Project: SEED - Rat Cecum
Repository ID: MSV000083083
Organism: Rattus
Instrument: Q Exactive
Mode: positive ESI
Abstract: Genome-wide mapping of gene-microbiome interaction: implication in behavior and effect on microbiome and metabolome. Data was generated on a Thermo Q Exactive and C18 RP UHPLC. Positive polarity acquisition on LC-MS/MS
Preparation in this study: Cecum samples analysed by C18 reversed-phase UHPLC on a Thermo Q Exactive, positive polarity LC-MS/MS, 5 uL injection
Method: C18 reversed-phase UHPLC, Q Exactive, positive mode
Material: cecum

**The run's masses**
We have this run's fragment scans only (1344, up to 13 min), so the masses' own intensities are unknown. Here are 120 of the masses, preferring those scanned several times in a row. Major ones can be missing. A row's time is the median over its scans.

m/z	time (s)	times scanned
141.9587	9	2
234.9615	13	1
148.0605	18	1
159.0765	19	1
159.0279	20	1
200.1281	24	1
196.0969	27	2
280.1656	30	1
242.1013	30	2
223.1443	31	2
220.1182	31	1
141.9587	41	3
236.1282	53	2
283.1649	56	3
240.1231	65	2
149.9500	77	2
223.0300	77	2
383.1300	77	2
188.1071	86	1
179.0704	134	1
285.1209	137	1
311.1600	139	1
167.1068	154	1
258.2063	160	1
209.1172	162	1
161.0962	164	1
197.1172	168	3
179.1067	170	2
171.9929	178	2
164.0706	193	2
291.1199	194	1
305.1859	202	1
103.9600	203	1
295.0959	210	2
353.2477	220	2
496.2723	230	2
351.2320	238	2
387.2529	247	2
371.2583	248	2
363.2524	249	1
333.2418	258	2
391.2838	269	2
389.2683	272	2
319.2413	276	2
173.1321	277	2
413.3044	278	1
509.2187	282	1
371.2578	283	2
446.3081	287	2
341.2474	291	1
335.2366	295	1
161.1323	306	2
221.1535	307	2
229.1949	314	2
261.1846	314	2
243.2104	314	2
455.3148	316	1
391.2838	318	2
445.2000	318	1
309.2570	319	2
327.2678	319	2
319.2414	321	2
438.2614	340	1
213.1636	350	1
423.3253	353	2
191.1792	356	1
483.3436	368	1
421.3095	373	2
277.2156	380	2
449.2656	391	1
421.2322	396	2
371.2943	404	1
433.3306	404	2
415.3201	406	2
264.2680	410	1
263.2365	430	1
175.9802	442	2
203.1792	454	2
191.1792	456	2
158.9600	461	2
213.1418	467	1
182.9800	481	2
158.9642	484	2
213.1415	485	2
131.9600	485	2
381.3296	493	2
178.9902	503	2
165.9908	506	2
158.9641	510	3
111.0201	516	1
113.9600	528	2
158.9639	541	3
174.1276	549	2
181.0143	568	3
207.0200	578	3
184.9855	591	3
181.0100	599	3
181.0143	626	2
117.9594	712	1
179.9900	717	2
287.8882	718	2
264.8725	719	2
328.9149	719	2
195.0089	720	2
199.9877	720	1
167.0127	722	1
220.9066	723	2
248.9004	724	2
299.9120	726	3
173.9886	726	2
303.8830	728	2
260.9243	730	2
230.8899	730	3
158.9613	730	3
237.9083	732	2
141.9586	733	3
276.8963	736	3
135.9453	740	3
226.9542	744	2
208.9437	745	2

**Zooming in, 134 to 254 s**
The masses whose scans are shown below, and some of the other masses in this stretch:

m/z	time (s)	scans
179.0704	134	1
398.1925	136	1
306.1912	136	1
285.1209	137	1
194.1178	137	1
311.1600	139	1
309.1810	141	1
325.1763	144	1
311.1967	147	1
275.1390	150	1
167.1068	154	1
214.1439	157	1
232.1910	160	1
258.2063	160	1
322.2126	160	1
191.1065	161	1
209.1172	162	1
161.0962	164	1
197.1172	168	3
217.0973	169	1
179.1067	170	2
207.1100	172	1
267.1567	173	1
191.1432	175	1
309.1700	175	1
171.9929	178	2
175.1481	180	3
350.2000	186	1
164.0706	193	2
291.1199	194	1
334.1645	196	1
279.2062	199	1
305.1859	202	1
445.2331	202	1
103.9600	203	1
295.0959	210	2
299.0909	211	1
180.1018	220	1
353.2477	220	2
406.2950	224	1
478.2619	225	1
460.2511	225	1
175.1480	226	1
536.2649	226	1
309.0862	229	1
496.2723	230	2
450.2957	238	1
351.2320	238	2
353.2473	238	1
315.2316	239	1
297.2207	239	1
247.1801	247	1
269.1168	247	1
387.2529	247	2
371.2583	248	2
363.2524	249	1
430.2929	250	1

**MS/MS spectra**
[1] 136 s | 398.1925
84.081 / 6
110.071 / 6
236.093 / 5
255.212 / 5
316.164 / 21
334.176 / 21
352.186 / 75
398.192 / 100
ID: Ion formula probably C18H28N3O7+. Confidence 0.64.
Peak assignments: 398.192 C18H28N3O7+ precursor; 352.186 C17H26N3O5+ (CH2O2 lost); 334.176 C17H24N3O4+ (CH2O2 + H2O lost); 316.164 C17H22N3O3+; 110.071 C5H8N3+; 84.081 C5H10N+

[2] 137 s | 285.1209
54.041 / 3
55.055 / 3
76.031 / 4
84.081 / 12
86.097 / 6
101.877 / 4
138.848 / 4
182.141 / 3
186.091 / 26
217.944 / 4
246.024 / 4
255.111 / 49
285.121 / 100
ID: Ion C14H18N2NaO3+, likely [M+Na]+ of C14H18N2O3; structure open. This scan alone may not settle the call. Confidence 0.78.
Peak assignments: 285.121 C14H18N2NaO3+ precursor; 255.111 C13H16N2NaO2+ (CH2O lost); 186.091 C12H12NO+ (C2H6NNaO2 lost); 86.097 C5H12N+ (C9H6NNaO3 lost); 84.081 C5H10N+; 55.055 C4H7+

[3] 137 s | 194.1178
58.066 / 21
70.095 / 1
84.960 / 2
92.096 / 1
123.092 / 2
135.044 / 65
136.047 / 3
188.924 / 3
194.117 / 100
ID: Composition C11H16NO2+; not identified further. Confidence 1.00.
Peak assignments: 194.117 C11H16NO2+ precursor; 135.044 C8H7O2+ (C3H9N lost); 58.066 C3H8N+ (C8H8O2 lost)
Candidates for C11H16NO2 [M]+, with the chance of each: 0.31 (4-carboxyphenyl)methyl-trimethylazanium, C[N+](C)(C)Cc1ccc(C(=O)O)cc1; 0.05 (3-carboxyphenyl)methyl-trimethylazanium, C[N+](C)(C)Cc1cccc(C(=O)O)c1; 0.64 other

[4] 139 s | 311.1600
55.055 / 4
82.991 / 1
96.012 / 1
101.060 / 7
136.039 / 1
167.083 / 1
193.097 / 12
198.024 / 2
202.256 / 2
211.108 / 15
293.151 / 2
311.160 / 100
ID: Ion formula probably C15H23N2O5+. Confidence 0.68.
Peak assignments: 311.160 C15H23N2O5+ precursor; 211.108 C10H15N2O3+ (C5H8O2 lost); 193.097 C10H13N2O2+ (C5H10O3 lost); 136.039 C7H6NO2+ (C8H17NO3 lost); 101.060 C5H9O2+; 55.055 C4H7+
Candidates for C15H22N2O5 [M+H]+, with the chance of each: 0.31 5-[[3-(4-carboxybutoxy)-2-pyridinyl]amino]pentanoic acid, O=C(O)CCCCNc1ncccc1OCCCCC(=O)O; 0.03 O=C(O)CCCCN(CCCCC(=O)O)c1ncccc1O (in silico); 0.66 other

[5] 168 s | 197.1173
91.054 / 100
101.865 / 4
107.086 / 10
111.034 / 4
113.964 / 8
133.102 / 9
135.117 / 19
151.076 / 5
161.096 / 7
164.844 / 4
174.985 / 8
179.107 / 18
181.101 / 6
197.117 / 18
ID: Composition C11H17O3+; not identified further. Confidence 1.00.
Peak assignments: 197.117 C11H17O3+ precursor; 179.107 C11H15O2+ (H2O lost); 161.096 C11H13O+ (2 H2O lost); 151.076 C9H11O2+ (C2H6O lost); 135.117 C10H15+ (CH2O3 lost); 133.102 C10H13+ (CH2O2 + H2O lost); 107.086 C8H11+ (C3H6O3 lost); 91.054 C7H7+ (C4H10O3 lost)

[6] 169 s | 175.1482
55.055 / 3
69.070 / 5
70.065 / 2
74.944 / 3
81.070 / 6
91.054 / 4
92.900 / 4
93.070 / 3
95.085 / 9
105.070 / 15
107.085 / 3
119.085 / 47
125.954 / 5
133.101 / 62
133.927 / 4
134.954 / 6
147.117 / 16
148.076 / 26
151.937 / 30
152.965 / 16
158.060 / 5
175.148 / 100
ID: Composition C13H19+; not identified further. Confidence 1.00.
Peak assignments: 175.148 C13H19+ precursor; 147.117 C11H15+ (C2H4 lost); 133.101 C10H13+ (C3H6 lost); 119.085 C9H11+ (C4H8 lost); 107.085 C8H11+ (C5H8 lost); 105.070 C8H9+ (C5H10 lost); 95.085 C7H11+ (C6H8 lost); 93.070 C7H9+ (C6H10 lost); 91.054 C7H7+ (C6H12 lost); 81.070 C6H9+ (C7H10 lost); 69.070 C5H9+ (C8H10 lost); 55.055 C4H7+ (C9H12 lost)

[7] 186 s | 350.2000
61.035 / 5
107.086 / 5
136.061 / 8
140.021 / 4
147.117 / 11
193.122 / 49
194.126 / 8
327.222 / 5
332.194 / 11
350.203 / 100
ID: Fragments with one fitting formula: 147.117 C11H15+, 107.086 C8H11+. Formula: undetermined. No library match.

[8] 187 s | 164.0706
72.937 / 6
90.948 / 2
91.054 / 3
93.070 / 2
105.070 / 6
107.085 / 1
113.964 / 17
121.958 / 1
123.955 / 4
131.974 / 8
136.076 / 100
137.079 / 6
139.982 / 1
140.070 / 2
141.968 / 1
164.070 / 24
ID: Composition C9H10NO2+; not identified further. Confidence 0.98.
Peak assignments: 164.070 C9H10NO2+ precursor; 136.076 C8H10NO+ (CO lost); 105.070 C8H9+ (CHNO2 lost)
Candidates for C9H11NO3 [M+H-H2O]+, with the chance of each: 0.15 Tyrosine, NC(Cc1ccc(O)cc1)C(=O)O; 0.05 2-(2-imino-6-oxocyclohexylidene)propanoic acid, CC(C(=O)O)=C1C(=N)CCCC1=O; 0.04 CC(=O)c1c(CO)cnc(C)c1O; 0.03 3-Hydroxyphenylalanine, NC(Cc1cccc(O)c1)C(=O)O; 0.73 other

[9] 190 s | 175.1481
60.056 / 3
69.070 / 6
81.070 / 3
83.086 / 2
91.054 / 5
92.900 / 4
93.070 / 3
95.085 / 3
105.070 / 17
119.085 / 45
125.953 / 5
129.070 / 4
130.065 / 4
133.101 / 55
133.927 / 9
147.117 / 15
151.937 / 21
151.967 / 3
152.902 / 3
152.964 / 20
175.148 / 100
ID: Composition C13H19+; not identified further. Confidence 1.00.
Peak assignments: 175.148 C13H19+ precursor; 147.117 C11H15+ (C2H4 lost); 133.101 C10H13+ (C3H6 lost); 119.085 C9H11+ (C4H8 lost); 105.070 C8H9+ (C5H10 lost); 95.085 C7H11+ (C6H8 lost); 93.070 C7H9+ (C6H10 lost); 91.054 C7H7+ (C6H12 lost); 83.086 C6H11+ (C7H8 lost); 81.070 C6H9+ (C7H10 lost); 69.070 C5H9+ (C8H10 lost)

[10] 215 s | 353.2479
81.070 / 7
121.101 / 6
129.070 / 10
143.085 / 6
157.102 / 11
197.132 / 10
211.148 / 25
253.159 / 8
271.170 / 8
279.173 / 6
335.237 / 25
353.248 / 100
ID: Ion formula probably C24H33O2+. Confidence 0.78.
Peak assignments: 353.248 C24H33O2+ precursor; 335.237 C24H31O+ (H2O lost); 279.173 C20H23O+ (C4H10O lost); 253.159 C18H21O+ (C6H12O lost); 211.148 C16H19+ (C8H14O2 lost); 197.132 C15H17+ (C9H16O2 lost); 157.102 C12H13+ (C12H20O2 lost); 143.085 C11H11+; 129.070 C10H9+; 121.101 C9H13+; 81.070 C6H9+

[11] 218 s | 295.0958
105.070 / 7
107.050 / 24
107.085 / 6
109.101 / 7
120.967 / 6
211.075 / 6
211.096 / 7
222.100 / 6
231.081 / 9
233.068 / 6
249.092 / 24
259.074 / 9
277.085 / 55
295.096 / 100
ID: Composition C18H15O4+; not identified further. Confidence 0.99.
Peak assignments: 295.096 C18H15O4+ precursor; 277.085 C18H13O3+ (H2O lost); 259.074 C18H11O2+ (2 H2O lost); 231.081 C17H11O+ (CH2O2 + H2O lost); 211.075 C14H11O2+ (C4H4O2 lost); 107.050 C7H7O+ (C11H8O3 lost); 105.070 C8H9+ (C10H6O4 lost)

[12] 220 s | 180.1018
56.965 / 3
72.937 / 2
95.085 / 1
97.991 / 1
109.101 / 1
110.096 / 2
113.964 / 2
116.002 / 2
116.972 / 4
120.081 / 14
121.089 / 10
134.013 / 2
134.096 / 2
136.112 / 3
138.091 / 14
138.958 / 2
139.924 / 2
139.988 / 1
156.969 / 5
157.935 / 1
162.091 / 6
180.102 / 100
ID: Composition C10H14NO2+; not identified further. Confidence 0.99.
Peak assignments: 180.102 C10H14NO2+ precursor; 162.091 C10H12NO+ (H2O lost); 138.091 C8H12NO+ (C2H2O lost); 136.112 C9H14N+ (CO2 lost); 134.096 C9H12N+ (CH2O2 lost); 121.089 C8H11N+•; 120.081 C8H10N+ (C2H4O2 lost); 110.096 C7H12N+ (C3H2O2 lost); 109.101 C8H13+ (C2HNO2 lost)

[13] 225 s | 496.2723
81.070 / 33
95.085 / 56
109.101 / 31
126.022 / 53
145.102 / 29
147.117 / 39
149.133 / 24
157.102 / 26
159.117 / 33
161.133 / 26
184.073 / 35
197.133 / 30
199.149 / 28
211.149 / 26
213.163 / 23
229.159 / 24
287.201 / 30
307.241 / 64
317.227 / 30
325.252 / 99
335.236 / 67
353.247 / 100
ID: The ion is best explained as C26H42NO6S+.
Peak assignments: 353.247 C24H33O2+; 335.236 C24H31O+; 325.252 C23H33O+ (C3H9NO5S lost); 317.227 C24H29+; 307.241 C23H31+; 287.201 C19H27O2+; 229.159 C16H21O+; 213.163 C16H21+; 211.149 C16H19+; 199.149 C15H19+; 197.133 C15H17+; 161.133 C12H17+; 159.117 C12H15+; 157.102 C12H13+; 149.133 C11H17+; 147.117 C11H15+; 145.102 C11H13+; 126.022 C2H8NO3S+; 109.101 C8H13+; 95.085 C7H11+; 81.070 C6H9+

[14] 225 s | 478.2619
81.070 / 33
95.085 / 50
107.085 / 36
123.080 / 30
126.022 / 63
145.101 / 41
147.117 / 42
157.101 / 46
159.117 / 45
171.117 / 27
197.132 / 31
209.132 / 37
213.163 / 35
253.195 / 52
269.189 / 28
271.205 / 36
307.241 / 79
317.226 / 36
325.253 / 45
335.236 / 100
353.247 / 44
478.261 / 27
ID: Composition C26H40NO5S+; not identified further. Confidence 1.00.
Peak assignments: 478.261 C26H40NO5S+ precursor; 353.247 C24H33O2+ (C2H7NO3S lost); 335.236 C24H31O+; 325.253 C23H33O+ (C3H7NO4S lost); 317.226 C24H29+; 307.241 C23H31+ (C3H9NO5S lost); 271.205 C19H27O+; 269.189 C19H25O+; 253.195 C19H25+; 213.163 C16H21+; 209.132 C16H17+; 197.132 C15H17+; 171.117 C13H15+; 159.117 C12H15+; 157.101 C12H13+; 147.117 C11H15+; 145.101 C11H13+; 126.022 C2H8NO3S+; 123.080 C8H11O+; 107.085 C8H11+; 95.085 C7H11+; 81.070 C6H9+

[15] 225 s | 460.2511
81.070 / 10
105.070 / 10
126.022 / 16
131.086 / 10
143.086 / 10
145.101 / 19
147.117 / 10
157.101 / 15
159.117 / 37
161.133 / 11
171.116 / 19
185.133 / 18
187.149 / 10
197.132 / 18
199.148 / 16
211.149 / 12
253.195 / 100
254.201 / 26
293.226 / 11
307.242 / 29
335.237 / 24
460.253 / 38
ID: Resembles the [M+H-2H2O]+ spectrum of (((3a,7a,12a)-3,7,12-trihydroxy-24-oxocholan-22-en-24-yl)amino)ethanesulfonic acid (CC(C=CC(=O)NCCS(=O)(=O)O)C1CCC2C3C(O)CC4CC(O)CCC4(C)C3CC(O)C12C, m/z 478.2622); the precursor differs by -H2O. That gives C26H38NO4S+. The scaffold is a hypothesis.
Peak assignments: 460.253 C26H38NO4S+ precursor; 335.237 C24H31O+ (C2H7NO3S lost); 307.242 C23H31+ (C3H7NO4S lost); 293.226 C22H29+ (C4H9NO4S lost); 253.195 C19H25+; 211.149 C16H19+; 199.148 C15H19+; 197.132 C15H17+; 187.149 C14H19+; 185.133 C14H17+; 171.116 C13H15+; 161.133 C12H17+; 159.117 C12H15+; 157.101 C12H13+; 147.117 C11H15+; 145.101 C11H13+; 143.086 C11H11+; 131.086 C10H11+; 126.022 C2H8NO3S+; 105.070 C8H9+

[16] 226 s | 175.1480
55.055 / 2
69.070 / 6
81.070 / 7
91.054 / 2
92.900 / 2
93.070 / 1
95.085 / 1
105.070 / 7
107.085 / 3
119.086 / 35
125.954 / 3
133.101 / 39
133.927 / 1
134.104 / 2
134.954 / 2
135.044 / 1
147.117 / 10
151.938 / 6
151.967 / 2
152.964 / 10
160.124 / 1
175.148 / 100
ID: Composition C13H19+; not identified further. Confidence 1.00.
Peak assignments: 175.148 C13H19+ precursor; 147.117 C11H15+ (C2H4 lost); 133.101 C10H13+ (C3H6 lost); 119.086 C9H11+ (C4H8 lost); 107.085 C8H11+ (C5H8 lost); 105.070 C8H9+ (C5H10 lost); 91.054 C7H7+ (C6H12 lost); 81.070 C6H9+ (C7H10 lost); 69.070 C5H9+ (C8H10 lost)

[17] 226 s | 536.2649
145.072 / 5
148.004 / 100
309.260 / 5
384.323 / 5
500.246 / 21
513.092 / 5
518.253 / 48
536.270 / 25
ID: Ion C26H43NNaO7S+, likely [M+Na]+ of C26H43NO7S; structure open. Confidence 0.97.
Peak assignments: 536.270 C26H43NNaO7S+ precursor; 518.253 C26H41NNaO6S+ (H2O lost); 384.323 C24H43NNaO+ (C2O6S lost); 309.260 C20H37S+
Candidates for C26H43NO7S [M+Na]+, with the chance of each: 0.11 7-oxo-taurodeoxycholate, CC(CCC(=O)NCCS(=O)(=O)O)C1CCC2C3C(=O)CC4CC(O)CCC4(C)C3CC(O)C12C; 0.89 other

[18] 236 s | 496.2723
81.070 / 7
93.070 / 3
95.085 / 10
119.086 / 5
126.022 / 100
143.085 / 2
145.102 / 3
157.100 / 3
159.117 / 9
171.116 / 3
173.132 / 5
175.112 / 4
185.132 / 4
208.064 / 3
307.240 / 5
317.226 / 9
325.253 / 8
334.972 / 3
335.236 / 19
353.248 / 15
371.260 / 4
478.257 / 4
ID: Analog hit: taurohyocholic acid | CC(CCC(=O)NCCS(=O)(=O)O)C1CCC2C3C(O)C(O)C4CC(O)CCC4(C)C3CCC12C | [M+H-2H2O]+ | delta +15.9949 | +O. Ion formula C26H42NO6S+. Treat the relationship as a lead only.
Peak assignments: 371.260 C21H39O3S+ (C5H3NO3 lost); 353.248 C24H33O2+; 335.236 C24H31O+; 325.253 C23H33O+ (C3H9NO5S lost); 208.064 C7H14NO4S+; 185.132 C14H17+; 175.112 C12H15O+; 173.132 C13H17+; 171.116 C13H15+; 159.117 C12H15+; 157.100 C12H13+; 145.102 C11H13+; 126.022 C2H8NO3S+; 119.086 C9H11+; 95.085 C7H11+; 93.070 C7H9+; 81.070 C6H9+

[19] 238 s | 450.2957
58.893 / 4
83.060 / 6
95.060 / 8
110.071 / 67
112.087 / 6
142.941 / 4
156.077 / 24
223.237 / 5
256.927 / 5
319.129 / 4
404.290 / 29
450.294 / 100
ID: Ion C24H40N3O5+, likely [M+H]+ of C24H39N3O5; structure open. Confidence 0.75.
Peak assignments: 450.294 C24H40N3O5+ precursor; 404.290 C23H38N3O3+ (CH2O2 lost); 156.077 C6H10N3O2+; 112.087 C5H10N3+; 110.071 C5H8N3+; 95.060 C5H7N2+; 83.060 C4H7N2+

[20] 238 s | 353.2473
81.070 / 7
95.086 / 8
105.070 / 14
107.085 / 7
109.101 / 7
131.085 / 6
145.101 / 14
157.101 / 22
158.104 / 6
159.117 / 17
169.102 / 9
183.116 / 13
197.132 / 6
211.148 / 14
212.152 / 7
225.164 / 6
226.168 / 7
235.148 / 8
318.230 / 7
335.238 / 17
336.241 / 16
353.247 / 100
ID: Composition C24H33O2+; not identified further. Confidence 0.99.
Peak assignments: 353.247 C24H33O2+ precursor; 335.238 C24H31O+ (H2O lost); 235.148 C18H19+ (C6H14O2 lost); 225.164 C17H21+ (C7H12O2 lost); 211.148 C16H19+ (C8H14O2 lost); 197.132 C15H17+ (C9H16O2 lost); 183.116 C14H15+ (C10H18O2 lost); 169.102 C13H13+ (C11H20O2 lost); 159.117 C12H15+ (C12H18O2 lost); 157.101 C12H13+ (C12H20O2 lost); 145.101 C11H13+; 131.085 C10H11+; 109.101 C8H13+; 107.085 C8H11+; 105.070 C8H9+; 95.086 C7H11+; 81.070 C6H9+

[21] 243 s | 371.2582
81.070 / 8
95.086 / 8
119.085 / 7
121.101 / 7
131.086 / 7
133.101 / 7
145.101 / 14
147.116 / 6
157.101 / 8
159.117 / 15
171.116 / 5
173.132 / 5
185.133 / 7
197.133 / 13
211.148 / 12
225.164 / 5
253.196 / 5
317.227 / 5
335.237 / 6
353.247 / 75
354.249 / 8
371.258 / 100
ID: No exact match. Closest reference: Cygnocholic acid, CC(CCC(=O)O)C1CC(O)C2C3C(O)CC4CC(O)CCC4(C)C3CCC12C ([M+H-2H2O]+ 373.2737), shifted by -2.0157 (-H2). That gives C24H35O3+. The formula is firmer than the structure.
Peak assignments: 371.258 C24H35O3+ precursor; 353.247 C24H33O2+ (H2O lost); 335.237 C24H31O+ (2 H2O lost); 317.227 C24H29+ (3 H2O lost); 225.164 C17H21+ (C7H14O3 lost); 211.148 C16H19+ (C8H16O3 lost); 197.133 C15H17+ (C9H18O3 lost); 185.133 C14H17+ (C10H18O3 lost); 173.132 C13H17+ (C11H18O3 lost); 171.116 C13H15+; 159.117 C12H15+; 157.101 C12H13+; 147.116 C11H15+; 145.101 C11H13+; 133.101 C10H13+; 131.086 C10H11+; 121.101 C9H13+; 119.085 C9H11+; 95.086 C7H11+

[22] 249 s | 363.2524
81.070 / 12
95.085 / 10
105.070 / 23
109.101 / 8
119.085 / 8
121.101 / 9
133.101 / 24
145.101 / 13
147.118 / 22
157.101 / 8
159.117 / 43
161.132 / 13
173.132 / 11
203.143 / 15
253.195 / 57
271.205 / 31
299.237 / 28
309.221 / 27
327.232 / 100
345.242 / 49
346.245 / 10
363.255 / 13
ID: Ion C22H35O4+, likely [M+H]+ of C22H34O4; structure open. Confidence 0.82. Likely class: Steroids and steroid derivatives.
Peak assignments: 363.255 C22H35O4+ precursor; 345.242 C22H33O3+ (H2O lost); 327.232 C22H31O2+ (2 H2O lost); 309.221 C22H29O+ (3 H2O lost); 299.237 C21H31O+ (CH2O2 + H2O lost); 271.205 C19H27O+ (C3H8O3 lost); 253.195 C19H25+; 203.143 C14H19O+ (C8H16O3 lost); 173.132 C13H17+ (C9H18O4 lost); 161.132 C12H17+; 159.117 C12H15+; 157.101 C12H13+; 147.118 C11H15+; 145.101 C11H13+; 133.101 C10H13+; 121.101 C9H13+; 119.085 C9H11+; 109.101 C8H13+; 105.070 C8H9+; 95.085 C7H11+; 81.070 C6H9+
Candidates, with the chance of each: 0.12 Dinorhyocholic acid, CC(C(=O)O)C1CCC2C3C(O)C(O)C4CC(O)CCC4(C)C3CCC12C as [M+H-H2O]+; 0.09 CC1C(=O)OC2CC3C4CCC5CC(O)C(O)CC5(C)C4CCC3(C)C21 as [M+H]+; 0.08 CC(C(=O)O)C1CCC2C3CCC4CC(O)CCC4(C)C3C(=O)CC12C as [M+H]+; 0.07 Dinoravicholic acid, CC(C(=O)O)C1C(O)CC2C3C(O)CC4CC(O)CCC4(C)C3CCC21C as [M+H-H2O]+; 0.64 other

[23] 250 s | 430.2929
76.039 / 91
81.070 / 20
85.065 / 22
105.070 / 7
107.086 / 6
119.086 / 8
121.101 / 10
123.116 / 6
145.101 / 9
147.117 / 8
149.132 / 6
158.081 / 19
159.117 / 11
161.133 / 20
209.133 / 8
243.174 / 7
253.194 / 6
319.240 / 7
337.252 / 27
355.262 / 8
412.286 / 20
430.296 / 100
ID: Composition C26H40NO4+; not identified further. Confidence 1.00.
Peak assignments: 430.296 C26H40NO4+ precursor; 412.286 C26H38NO3+ (H2O lost); 355.262 C24H35O2+ (C2H5NO2 lost); 337.252 C24H33O+ (C2H7NO3 lost); 243.174 C17H23O+ (C9H17NO3 lost); 209.133 C16H17+; 161.133 C12H17+; 159.117 C12H15+; 158.081 C7H12NO3+; 149.132 C11H17+; 147.117 C11H15+; 145.101 C11H13+; 123.116 C9H15+; 121.101 C9H13+; 119.086 C9H11+; 107.086 C8H11+; 105.070 C8H9+; 85.065 C5H9O+; 81.070 C6H9+; 76.039 C2H6NO2+

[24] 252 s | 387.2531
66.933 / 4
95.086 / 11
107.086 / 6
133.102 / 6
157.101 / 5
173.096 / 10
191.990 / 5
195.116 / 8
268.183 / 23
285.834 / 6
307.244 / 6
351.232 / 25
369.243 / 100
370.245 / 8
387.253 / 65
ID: Composition C24H35O4+; not identified further. Confidence 1.00.
Peak assignments: 387.253 C24H35O4+ precursor; 369.243 C24H33O3+ (H2O lost); 351.232 C24H31O2+ (2 H2O lost); 195.116 C15H15+ (C9H20O4 lost); 173.096 C12H13O+; 157.101 C12H13+; 133.102 C10H13+; 107.086 C8H11+; 95.086 C7H11+

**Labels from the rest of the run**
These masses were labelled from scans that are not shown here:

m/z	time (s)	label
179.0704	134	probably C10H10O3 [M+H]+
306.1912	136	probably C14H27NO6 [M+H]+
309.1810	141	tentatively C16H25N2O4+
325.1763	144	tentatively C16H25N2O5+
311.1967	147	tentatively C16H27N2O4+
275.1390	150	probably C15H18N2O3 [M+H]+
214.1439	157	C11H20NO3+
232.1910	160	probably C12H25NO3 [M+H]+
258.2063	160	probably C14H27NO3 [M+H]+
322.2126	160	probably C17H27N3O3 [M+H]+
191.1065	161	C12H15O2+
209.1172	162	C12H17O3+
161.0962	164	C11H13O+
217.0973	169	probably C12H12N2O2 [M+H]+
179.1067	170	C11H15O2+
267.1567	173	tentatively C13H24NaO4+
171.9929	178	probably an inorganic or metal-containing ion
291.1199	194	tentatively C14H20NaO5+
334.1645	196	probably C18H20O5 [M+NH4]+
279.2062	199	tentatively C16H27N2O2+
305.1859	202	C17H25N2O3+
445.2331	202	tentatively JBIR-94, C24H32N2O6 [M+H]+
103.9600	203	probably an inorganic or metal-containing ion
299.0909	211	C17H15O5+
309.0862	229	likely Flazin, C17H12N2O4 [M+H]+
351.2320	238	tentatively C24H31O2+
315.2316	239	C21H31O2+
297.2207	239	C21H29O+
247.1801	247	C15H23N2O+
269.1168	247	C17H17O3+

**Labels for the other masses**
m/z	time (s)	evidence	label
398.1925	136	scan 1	tentatively C18H28N3O7+
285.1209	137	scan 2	probably C14H18N2O3 [M+Na]+
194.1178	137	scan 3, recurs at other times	C11H16NO2+ (perhaps background, or a peak's tail)
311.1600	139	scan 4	tentatively C15H23N2O5+
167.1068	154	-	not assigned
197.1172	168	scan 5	C11H17O3+
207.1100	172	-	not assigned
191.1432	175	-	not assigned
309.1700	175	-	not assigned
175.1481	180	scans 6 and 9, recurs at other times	C13H19+ (perhaps background, or a peak's tail)
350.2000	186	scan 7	not assigned
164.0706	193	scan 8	C9H10NO2+
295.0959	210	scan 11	C18H15O4+
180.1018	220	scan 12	C10H14NO2+
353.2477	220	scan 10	tentatively C24H33O2+
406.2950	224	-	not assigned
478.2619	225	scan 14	C26H40NO5S+
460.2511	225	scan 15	C26H38NO4S+
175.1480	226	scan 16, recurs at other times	C13H19+ (perhaps background, or a peak's tail)
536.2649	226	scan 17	probably C26H43NO7S [M+Na]+
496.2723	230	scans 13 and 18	C26H42NO6S+
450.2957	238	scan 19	probably C24H39N3O5 [M+H]+
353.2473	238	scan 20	C24H33O2+
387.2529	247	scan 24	C24H35O4+
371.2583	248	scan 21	C24H35O3+
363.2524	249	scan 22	probably C22H34O4 [M+H]+
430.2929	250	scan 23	C26H40NO4+